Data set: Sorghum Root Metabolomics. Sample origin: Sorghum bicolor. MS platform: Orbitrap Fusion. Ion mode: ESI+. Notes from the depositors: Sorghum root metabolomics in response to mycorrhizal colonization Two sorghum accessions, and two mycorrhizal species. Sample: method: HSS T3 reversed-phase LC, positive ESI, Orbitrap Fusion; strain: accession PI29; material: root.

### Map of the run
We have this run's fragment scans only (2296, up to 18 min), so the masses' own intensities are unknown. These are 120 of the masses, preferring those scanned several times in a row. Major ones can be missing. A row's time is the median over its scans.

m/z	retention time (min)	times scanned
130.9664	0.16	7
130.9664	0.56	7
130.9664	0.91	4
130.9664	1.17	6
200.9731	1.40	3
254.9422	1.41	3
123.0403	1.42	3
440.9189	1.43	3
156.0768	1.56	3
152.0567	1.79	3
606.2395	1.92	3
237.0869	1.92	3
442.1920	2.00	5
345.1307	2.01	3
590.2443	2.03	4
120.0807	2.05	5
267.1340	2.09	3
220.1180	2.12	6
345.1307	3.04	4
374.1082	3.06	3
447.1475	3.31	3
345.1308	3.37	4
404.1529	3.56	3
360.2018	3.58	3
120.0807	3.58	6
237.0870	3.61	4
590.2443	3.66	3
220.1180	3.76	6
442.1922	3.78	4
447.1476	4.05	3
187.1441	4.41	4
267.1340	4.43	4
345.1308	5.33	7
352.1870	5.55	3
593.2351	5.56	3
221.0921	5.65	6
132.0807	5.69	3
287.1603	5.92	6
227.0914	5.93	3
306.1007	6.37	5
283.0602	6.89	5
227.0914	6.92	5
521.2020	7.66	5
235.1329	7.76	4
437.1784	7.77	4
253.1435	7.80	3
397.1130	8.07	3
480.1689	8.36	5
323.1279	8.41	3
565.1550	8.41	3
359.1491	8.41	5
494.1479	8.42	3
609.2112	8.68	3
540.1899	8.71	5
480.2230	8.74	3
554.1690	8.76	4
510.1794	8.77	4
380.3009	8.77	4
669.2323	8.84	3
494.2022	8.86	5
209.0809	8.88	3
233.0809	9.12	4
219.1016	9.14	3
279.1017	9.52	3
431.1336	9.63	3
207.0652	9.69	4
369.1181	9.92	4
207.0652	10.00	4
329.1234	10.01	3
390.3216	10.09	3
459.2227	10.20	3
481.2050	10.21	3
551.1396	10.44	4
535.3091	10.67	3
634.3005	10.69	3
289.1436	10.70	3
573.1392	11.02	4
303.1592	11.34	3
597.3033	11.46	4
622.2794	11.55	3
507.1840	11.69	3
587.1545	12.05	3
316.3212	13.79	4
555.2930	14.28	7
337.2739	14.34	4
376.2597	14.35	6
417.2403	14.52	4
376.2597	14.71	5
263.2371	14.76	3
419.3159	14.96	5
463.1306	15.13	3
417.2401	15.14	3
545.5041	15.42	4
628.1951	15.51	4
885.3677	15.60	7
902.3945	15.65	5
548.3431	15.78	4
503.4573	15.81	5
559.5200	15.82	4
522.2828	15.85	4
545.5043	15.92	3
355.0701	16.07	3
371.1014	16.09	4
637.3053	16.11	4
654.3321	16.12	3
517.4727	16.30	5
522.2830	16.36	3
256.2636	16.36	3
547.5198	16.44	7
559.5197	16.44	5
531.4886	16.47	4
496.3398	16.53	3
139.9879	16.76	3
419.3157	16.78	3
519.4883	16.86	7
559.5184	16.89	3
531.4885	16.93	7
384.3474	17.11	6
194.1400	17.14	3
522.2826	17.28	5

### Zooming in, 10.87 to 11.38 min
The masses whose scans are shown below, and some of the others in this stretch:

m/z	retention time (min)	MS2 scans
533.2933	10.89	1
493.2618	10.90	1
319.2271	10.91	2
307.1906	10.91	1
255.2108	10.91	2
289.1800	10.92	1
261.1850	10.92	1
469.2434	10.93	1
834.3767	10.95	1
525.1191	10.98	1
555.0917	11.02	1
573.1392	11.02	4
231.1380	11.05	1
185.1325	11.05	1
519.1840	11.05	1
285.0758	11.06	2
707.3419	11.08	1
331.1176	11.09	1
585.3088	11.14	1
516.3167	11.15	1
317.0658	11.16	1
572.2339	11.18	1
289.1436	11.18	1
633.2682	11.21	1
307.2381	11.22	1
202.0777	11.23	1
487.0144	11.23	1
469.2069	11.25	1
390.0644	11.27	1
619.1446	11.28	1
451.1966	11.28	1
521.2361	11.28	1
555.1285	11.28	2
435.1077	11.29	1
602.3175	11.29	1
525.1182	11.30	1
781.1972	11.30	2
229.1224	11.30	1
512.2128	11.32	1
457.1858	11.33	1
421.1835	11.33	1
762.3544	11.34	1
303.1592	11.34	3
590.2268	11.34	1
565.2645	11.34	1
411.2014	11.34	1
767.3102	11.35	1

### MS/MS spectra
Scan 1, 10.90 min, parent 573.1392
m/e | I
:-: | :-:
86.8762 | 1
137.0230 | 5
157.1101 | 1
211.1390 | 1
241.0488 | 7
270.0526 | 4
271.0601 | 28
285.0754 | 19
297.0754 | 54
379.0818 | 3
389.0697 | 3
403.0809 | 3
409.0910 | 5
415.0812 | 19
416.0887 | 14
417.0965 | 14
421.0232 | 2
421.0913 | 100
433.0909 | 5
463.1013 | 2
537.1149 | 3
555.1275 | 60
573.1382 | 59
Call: Best ion formula, uncertain: C31H25O11+. (p = 0.51).
Assigned peaks: 137.0230 = C7H5O3+; 241.0488 = C14H9O4+; 271.0601 = C15H11O5+; 285.0754 = C16H13O5+; 297.0754 = C17H13O5+; 409.0910 = C22H17O8+; 416.0887 = C24H16O7+•; 417.0965 = C24H17O7+; 421.0913 = C23H17O8+; 433.0909 = C24H17O8+; 555.1275 = C31H23O10+ (H2O lost); 573.1382 = C31H25O11+ (precursor)

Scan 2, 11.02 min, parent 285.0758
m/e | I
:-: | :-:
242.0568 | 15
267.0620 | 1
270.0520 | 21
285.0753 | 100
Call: Tentatively Acacetin, COc1ccc(-c2cc(=O)c3c(O)cc(O)cc3o2)cc1 or a related isomer (C16H12O5, [M+H]+). (p = 0.54).
Ranked candidates for C16H12O5 [M+H]+: Acacetin, COc1ccc(-c2cc(=O)c3c(O)cc(O)cc3o2)cc1 0.21; Genkwanin, COc1cc(O)c2c(=O)cc(-c3ccc(O)cc3)oc2c1 0.08; none of these 0.71
Assigned peaks: 242.0568 = C14H10O4+•; 270.0520 = C15H10O5+•; 285.0753 = C16H13O5+ (precursor)

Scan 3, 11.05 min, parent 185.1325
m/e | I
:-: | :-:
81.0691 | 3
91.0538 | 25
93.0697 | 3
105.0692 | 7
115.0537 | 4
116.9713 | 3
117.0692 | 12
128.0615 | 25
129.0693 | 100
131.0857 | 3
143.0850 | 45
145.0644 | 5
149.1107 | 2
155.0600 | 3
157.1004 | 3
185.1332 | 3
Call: Ion formula C14H17+; adduct and structure open. (p = 1.00).
Assigned peaks: 91.0538 = C7H7+ (C7H10 lost); 105.0692 = C8H9+ (C6H8 lost); 115.0537 = C9H7+ (C5H10 lost); 117.0692 = C9H9+ (C5H8 lost); 128.0615 = C10H8+•; 129.0693 = C10H9+ (C4H8 lost); 143.0850 = C11H11+ (C3H6 lost); 185.1332 = C14H17+ (precursor)

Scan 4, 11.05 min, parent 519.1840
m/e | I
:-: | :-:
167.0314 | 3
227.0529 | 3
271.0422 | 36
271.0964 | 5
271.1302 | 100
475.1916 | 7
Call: Ion C24H32NaO11+, likely [M+Na]+ of C24H32O11; structure open. (p = 0.99).
Assigned peaks: 271.0422 = C9H12NaO8+; 271.0964 = C16H15O4+; 271.1302 = C15H20NaO3+; 475.1916 = C23H32NaO9+ (CO2 lost)

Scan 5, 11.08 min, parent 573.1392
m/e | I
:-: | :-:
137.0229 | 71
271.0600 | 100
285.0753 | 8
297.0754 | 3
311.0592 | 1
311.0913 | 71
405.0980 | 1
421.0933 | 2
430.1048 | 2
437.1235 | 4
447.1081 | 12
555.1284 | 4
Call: Best ion formula, uncertain: C31H25O11+. (p = 0.77).
Assigned peaks: 137.0229 = C7H5O3+; 271.0600 = C15H11O5+; 285.0753 = C16H13O5+; 311.0913 = C18H15O5+

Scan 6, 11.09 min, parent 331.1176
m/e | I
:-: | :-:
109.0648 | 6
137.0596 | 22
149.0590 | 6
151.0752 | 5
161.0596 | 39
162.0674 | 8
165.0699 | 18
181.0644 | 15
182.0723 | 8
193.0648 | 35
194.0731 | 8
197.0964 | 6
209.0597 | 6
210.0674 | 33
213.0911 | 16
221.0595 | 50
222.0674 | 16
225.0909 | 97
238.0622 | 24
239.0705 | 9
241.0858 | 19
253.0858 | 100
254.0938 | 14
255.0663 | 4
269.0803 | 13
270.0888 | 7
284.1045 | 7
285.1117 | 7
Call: Ion C18H19O6+, likely [M+H]+ of C18H18O6; structure open. (p = 0.96).
Ranked candidates for C18H18O6 [M+H]+: Ficusal, COc1cc(C2Oc3c(OC)cc(C=O)cc3C2CO)ccc1O 0.34; COc1cc(O)cc(C2Oc3c(OC)cc(C=O)cc3C2CO)c1 0.05; 3,4-bis(4-hydroxy-3-methoxyphenyl)oxolan-2-one, COc1cc(C2COC(=O)C2c2ccc(O)c(OC)c2)ccc1O 0.05; none of these 0.56
Assigned peaks: 109.0648 = C7H9O+; 137.0596 = C8H9O2+; 149.0590 = C9H9O2+; 151.0752 = C9H11O2+; 161.0596 = C10H9O2+; 165.0699 = C13H9+; 181.0644 = C13H9O+; 193.0648 = C14H9O+; 197.0964 = C14H13O+; 209.0597 = C14H9O2+; 210.0674 = C14H10O2+•; 213.0911 = C14H13O2+; 221.0595 = C15H9O2+; 222.0674 = C15H10O2+•; 225.0909 = C15H13O2+; 238.0622 = C15H10O3+•; 241.0858 = C15H13O3+ (C3H6O3 lost); 253.0858 = C16H13O3+ (C2H6O3 lost); 254.0938 = C16H14O3+•; 269.0803 = C16H13O4+ (C2H6O2 lost); 285.1117 = C17H17O4+ (CH2O2 lost)

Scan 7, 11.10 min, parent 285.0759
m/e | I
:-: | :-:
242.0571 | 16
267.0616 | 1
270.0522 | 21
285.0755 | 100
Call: Tentatively Acacetin, COc1ccc(-c2cc(=O)c3c(O)cc(O)cc3o2)cc1 or a related isomer (C16H12O5, [M+H]+). (p = 0.54).
Ranked candidates for C16H12O5 [M+H]+: Acacetin, COc1ccc(-c2cc(=O)c3c(O)cc(O)cc3o2)cc1 0.11; Genkwanin, COc1cc(O)c2c(=O)cc(-c3ccc(O)cc3)oc2c1 0.08; none of these 0.81
Assigned peaks: 242.0571 = C14H10O4+•; 270.0522 = C15H10O5+•; 285.0755 = C16H13O5+ (precursor)

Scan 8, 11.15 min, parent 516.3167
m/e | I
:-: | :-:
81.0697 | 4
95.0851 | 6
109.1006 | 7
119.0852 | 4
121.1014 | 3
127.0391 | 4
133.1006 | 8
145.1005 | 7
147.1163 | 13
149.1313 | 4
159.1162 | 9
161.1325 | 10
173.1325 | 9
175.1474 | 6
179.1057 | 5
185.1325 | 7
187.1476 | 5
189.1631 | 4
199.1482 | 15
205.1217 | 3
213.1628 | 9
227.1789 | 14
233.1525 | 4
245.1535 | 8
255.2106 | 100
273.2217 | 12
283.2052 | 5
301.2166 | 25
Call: Ion C26H46NO9+, likely [M+NH4]+ of C26H42O9; structure open. (p = 0.97).
Assigned peaks: 95.0851 = C7H11+; 109.1006 = C8H13+; 119.0852 = C9H11+; 133.1006 = C10H13+; 145.1005 = C11H13+; 147.1163 = C11H15+; 159.1162 = C12H15+; 161.1325 = C12H17+; 173.1325 = C13H17+; 175.1474 = C13H19+; 179.1057 = C11H15O2+; 185.1325 = C14H17+; 187.1476 = C14H19+; 199.1482 = C15H19+; 213.1628 = C16H21+; 227.1789 = C17H23+; 233.1525 = C15H21O2+; 245.1535 = C16H21O2+; 255.2106 = C19H27+; 283.2052 = C20H27O+

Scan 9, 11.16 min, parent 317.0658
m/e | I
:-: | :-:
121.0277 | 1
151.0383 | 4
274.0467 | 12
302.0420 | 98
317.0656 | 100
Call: Ion formula C16H13O7+; adduct and structure open. (p = 1.00).
Assigned peaks: 274.0467 = C14H10O6+•; 302.0420 = C15H10O7+•; 317.0656 = C16H13O7+ (precursor)

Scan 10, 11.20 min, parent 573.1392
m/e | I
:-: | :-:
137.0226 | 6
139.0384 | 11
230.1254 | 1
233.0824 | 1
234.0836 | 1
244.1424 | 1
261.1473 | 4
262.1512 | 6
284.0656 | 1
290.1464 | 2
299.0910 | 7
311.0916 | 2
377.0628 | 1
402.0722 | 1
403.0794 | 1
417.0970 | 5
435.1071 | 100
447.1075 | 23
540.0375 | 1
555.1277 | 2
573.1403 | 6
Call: Best ion formula, uncertain: C31H25O11+. This scan alone may not settle the call. (p = 0.76).
Assigned peaks: 137.0226 = C7H5O3+; 139.0384 = C7H7O3+; 299.0910 = C17H15O5+; 435.1071 = C24H19O8+; 573.1403 = C31H25O11+ (precursor)

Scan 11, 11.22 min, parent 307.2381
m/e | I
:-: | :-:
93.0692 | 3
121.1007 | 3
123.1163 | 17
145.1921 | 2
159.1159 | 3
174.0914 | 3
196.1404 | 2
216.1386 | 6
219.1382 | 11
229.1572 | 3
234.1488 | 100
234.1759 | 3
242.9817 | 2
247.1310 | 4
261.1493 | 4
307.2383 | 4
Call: Ion formula C18H31N2O2+; adduct and structure open. (p = 0.99).
Ranked candidates for C18H30N2O2 [M+H]+: CC1CCC2C(=O)N(C3CC(C)(C)NC(C)(C)C3)C(=O)C2C1 0.23; CC1CCCc2c1c(O)n(C1CC(C)(C)NC(C)(C)C1)c2O 0.06; none of these 0.71
Assigned peaks: 123.1163 = C9H15+; 234.1488 = C14H20NO2+ (C4H11N lost); 307.2383 = C18H31N2O2+ (precursor)

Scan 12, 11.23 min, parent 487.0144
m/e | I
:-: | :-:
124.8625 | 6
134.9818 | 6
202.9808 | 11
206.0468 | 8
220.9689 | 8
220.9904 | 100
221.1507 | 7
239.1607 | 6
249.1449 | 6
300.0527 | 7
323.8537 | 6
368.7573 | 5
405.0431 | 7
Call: Best ion formula, uncertain: C17H16ClN4O7S2+. (p = 0.51).
Ranked candidates for C17H15ClN4O7S2 [M+H]+: CC1=NN(c2ccc(S(=O)(=O)O)cc2)C(=O)C1N=Nc1cc(Cl)c(C)cc1S(=O)(=O)O 0.16; CC1=NN(c2cccc(S(=O)(=O)O)c2)C(=O)C1N=Nc1cc(Cl)c(C)cc1S(=O)(=O)O 0.06; none of these 0.78

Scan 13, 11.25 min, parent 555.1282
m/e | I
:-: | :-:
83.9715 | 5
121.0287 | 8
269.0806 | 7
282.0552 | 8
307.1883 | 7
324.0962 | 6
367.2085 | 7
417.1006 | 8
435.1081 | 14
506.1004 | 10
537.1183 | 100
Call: Ion formula C31H23O10+; adduct and structure open. This scan alone may not settle the call.

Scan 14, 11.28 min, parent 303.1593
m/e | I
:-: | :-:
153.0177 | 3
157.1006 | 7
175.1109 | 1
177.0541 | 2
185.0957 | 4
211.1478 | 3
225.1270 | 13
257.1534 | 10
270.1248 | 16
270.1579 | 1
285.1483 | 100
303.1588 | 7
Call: Ion formula C18H23O4+; adduct and structure open. (p = 1.00).
Assigned peaks: 157.1006 = C12H13+; 225.1270 = C16H17O+ (C2H6O3 lost); 257.1534 = C17H21O2+ (CH2O2 lost); 270.1248 = C17H18O3+•; 285.1483 = C18H21O3+ (H2O lost); 303.1588 = C18H23O4+ (precursor)

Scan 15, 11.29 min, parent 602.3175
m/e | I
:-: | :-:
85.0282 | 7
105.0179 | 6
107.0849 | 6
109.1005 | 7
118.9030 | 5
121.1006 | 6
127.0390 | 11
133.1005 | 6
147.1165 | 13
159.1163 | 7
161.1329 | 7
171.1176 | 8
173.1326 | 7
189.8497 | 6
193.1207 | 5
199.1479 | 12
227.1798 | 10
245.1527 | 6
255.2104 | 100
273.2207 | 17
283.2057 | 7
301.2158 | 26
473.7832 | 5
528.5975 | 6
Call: Ion C29H48NO12+, likely [M+NH4]+ of C29H44O12; structure open. (p = 0.97).
Assigned peaks: 85.0282 = C4H5O2+; 105.0179 = C3H5O4+; 107.0849 = C8H11+; 109.1005 = C8H13+; 121.1006 = C9H13+; 127.0390 = C6H7O3+; 133.1005 = C10H13+; 147.1165 = C11H15+; 159.1163 = C12H15+; 173.1326 = C13H17+; 193.1207 = C12H17O2+; 199.1479 = C15H19+; 245.1527 = C16H21O2+; 255.2104 = C19H27+; 273.2207 = C19H29O+; 301.2158 = C20H29O2+

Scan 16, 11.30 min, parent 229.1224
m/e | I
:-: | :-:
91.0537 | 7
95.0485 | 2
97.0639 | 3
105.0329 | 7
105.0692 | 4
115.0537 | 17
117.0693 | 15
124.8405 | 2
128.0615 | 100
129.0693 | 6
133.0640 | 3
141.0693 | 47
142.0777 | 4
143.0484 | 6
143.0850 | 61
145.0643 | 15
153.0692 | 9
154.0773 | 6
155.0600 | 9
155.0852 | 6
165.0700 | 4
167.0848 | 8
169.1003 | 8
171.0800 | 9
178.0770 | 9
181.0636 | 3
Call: Ion formula C15H17O2+; adduct and structure open. (p = 1.00).
Assigned peaks: 91.0537 = C7H7+; 105.0329 = C7H5O+; 105.0692 = C8H9+; 115.0537 = C9H7+; 117.0693 = C9H9+; 128.0615 = C10H8+•; 129.0693 = C10H9+; 141.0693 = C11H9+ (C4H8O2 lost); 143.0484 = C10H7O+ (C5H10O lost); 143.0850 = C11H11+ (C4H6O2 lost); 145.0643 = C10H9O+ (C5H8O lost); 153.0692 = C12H9+ (C3H8O2 lost); 155.0852 = C12H11+ (C3H6O2 lost); 167.0848 = C13H11+ (C2H6O2 lost); 169.1003 = C13H13+ (C2H4O2 lost); 171.0800 = C12H11O+ (C3H6O lost)

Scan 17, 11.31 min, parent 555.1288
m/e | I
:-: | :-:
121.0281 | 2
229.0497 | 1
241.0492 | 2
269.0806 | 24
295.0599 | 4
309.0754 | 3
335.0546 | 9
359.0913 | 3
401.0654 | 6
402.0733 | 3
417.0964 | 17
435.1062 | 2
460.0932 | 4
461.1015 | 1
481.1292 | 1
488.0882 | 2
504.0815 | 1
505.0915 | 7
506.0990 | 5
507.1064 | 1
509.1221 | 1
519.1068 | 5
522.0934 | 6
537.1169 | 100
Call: Ion C31H23O10+, likely [M+H]+ of C31H22O10; structure open. (p = 0.96).
Assigned peaks: 269.0806 = C16H13O4+; 335.0546 = C19H11O6+; 401.0654 = C23H13O7+; 417.0964 = C24H17O7+; 505.0915 = C30H17O8+; 519.1068 = C31H19O8+ (2 H2O lost); 537.1169 = C31H21O9+ (H2O lost)

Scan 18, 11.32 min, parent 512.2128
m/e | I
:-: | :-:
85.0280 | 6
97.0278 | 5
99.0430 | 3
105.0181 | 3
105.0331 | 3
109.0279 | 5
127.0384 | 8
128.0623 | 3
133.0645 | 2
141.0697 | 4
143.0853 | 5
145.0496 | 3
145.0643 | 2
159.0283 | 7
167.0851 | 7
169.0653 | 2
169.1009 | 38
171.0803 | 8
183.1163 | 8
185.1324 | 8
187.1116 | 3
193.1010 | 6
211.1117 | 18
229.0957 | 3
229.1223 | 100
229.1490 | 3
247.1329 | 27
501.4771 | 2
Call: Ion C24H34NO11+, likely [M+NH4]+ of C24H30O11; structure open. (p = 0.96).
Assigned peaks: 85.0280 = C4H5O2+; 97.0278 = C5H5O2+; 109.0279 = C6H5O2+; 127.0384 = C6H7O3+; 141.0697 = C11H9+; 143.0853 = C11H11+; 159.0283 = C6H7O5+; 167.0851 = C13H11+; 169.1009 = C13H13+; 171.0803 = C12H11O+; 183.1163 = C14H15+; 185.1324 = C14H17+; 193.1010 = C15H13+; 211.1117 = C15H15O+; 229.1223 = C15H17O2+; 247.1329 = C15H19O3+

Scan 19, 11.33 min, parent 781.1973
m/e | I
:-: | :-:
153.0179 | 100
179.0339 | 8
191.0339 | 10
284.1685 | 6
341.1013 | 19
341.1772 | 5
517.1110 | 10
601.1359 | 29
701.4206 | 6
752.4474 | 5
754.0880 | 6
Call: Best ion formula, uncertain: C38H37O18+. (p = 0.69).
Assigned peaks: 153.0179 = C7H5O4+; 179.0339 = C9H7O4+; 191.0339 = C10H7O4+; 341.1013 = C19H17O6+; 517.1110 = C28H21O10+

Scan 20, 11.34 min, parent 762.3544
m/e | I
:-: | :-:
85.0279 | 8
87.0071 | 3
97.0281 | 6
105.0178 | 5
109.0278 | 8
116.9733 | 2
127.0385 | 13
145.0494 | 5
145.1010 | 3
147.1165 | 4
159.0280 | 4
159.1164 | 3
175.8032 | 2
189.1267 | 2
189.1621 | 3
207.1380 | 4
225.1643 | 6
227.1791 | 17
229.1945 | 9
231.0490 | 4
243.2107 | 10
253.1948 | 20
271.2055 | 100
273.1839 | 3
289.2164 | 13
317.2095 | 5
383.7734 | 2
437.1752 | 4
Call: Ion C35H56NO17+, likely [M+NH4]+ of C35H52O17; structure open. (p = 0.95).
Assigned peaks: 85.0279 = C4H5O2+; 97.0281 = C5H5O2+; 105.0178 = C3H5O4+; 109.0278 = C6H5O2+; 127.0385 = C6H7O3+; 145.0494 = C6H9O4+; 147.1165 = C11H15+; 207.1380 = C13H19O2+; 227.1791 = C17H23+; 229.1945 = C17H25+; 243.2107 = C18H27+; 253.1948 = C19H25+; 271.2055 = C19H27O+; 317.2095 = C20H29O3+

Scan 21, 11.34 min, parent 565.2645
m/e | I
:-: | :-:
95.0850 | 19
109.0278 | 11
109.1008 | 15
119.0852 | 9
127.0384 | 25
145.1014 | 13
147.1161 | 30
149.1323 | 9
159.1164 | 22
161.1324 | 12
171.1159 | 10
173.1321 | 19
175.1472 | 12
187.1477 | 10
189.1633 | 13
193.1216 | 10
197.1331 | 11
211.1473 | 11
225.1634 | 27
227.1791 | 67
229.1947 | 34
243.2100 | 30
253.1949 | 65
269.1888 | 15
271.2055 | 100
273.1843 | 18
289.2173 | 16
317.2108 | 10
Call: Ion formula C29H41O11+; adduct and structure open. (p = 0.93).
Assigned peaks: 95.0850 = C7H11+; 109.0278 = C6H5O2+; 109.1008 = C8H13+; 119.0852 = C9H11+; 127.0384 = C6H7O3+; 145.1014 = C11H13+; 147.1161 = C11H15+; 149.1323 = C11H17+; 159.1164 = C12H15+; 161.1324 = C12H17+; 171.1159 = C13H15+; 173.1321 = C13H17+; 175.1472 = C13H19+; 187.1477 = C14H19+; 189.1633 = C14H21+; 193.1216 = C12H17O2+; 211.1473 = C16H19+; 225.1634 = C17H21+; 227.1791 = C17H23+; 229.1947 = C17H25+; 243.2100 = C18H27+; 253.1949 = C19H25+; 269.1888 = C19H25O+; 271.2055 = C19H27O+; 273.1843 = C18H25O2+; 317.2108 = C20H29O3+

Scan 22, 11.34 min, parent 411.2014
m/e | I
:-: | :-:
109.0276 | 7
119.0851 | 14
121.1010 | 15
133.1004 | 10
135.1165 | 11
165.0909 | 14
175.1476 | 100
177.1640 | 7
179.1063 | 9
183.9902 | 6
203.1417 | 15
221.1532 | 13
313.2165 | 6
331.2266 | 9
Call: Ion formula C21H31O8+; adduct and structure open. (p = 0.97).
Assigned peaks: 109.0276 = C6H5O2+; 119.0851 = C9H11+; 121.1010 = C9H13+; 133.1004 = C10H13+; 135.1165 = C10H15+; 165.0909 = C10H13O2+; 175.1476 = C13H19+; 177.1640 = C13H21+; 179.1063 = C11H15O2+; 203.1417 = C14H19O+; 221.1532 = C14H21O2+

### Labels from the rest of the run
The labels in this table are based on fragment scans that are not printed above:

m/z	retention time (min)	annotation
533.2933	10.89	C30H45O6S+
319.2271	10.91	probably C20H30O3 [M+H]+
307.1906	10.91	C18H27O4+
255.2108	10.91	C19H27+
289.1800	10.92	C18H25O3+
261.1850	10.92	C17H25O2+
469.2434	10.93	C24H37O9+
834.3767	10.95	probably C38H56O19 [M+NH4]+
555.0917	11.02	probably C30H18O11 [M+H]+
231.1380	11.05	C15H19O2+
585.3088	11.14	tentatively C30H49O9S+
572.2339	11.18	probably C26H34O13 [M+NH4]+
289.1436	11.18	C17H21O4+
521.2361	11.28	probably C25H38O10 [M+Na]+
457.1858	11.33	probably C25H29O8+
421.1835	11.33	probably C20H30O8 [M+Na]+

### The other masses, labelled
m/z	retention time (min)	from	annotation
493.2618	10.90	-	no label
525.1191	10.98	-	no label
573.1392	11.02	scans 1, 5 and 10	tentatively C31H25O11+
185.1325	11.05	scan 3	C14H17+
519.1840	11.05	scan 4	probably C24H32O11 [M+Na]+
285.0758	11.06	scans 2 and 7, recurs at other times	tentatively Acacetin or an isomer, C16H12O5 [M+H]+ (perhaps background, or a peak's tail)
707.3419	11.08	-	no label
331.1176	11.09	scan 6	probably C18H18O6 [M+H]+
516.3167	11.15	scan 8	probably C26H42O9 [M+NH4]+
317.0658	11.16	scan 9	C16H13O7+
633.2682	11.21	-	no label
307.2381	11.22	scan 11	C18H31N2O2+
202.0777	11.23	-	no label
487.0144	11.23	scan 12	tentatively C17H16ClN4O7S2+
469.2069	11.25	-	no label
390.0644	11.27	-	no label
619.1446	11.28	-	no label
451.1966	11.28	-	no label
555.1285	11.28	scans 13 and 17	probably C31H22O10 [M+H]+
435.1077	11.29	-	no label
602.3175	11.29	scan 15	probably C29H44O12 [M+NH4]+
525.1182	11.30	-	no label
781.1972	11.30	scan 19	tentatively C38H37O18+
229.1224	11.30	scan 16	C15H17O2+
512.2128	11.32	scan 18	probably C24H30O11 [M+NH4]+
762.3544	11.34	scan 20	probably C35H52O17 [M+NH4]+
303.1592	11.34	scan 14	C18H23O4+
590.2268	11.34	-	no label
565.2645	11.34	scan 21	C29H41O11+
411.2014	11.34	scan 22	C21H31O8+
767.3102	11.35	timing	probably [M+Na]+ of the molecule that gives 762.3544 (C35H52O17)

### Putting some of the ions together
- At 11.34 min, 2 masses probably come from one molecule, C35H52O17: 762.3544 [M+NH4]+ and 767.3102 [M+Na]+.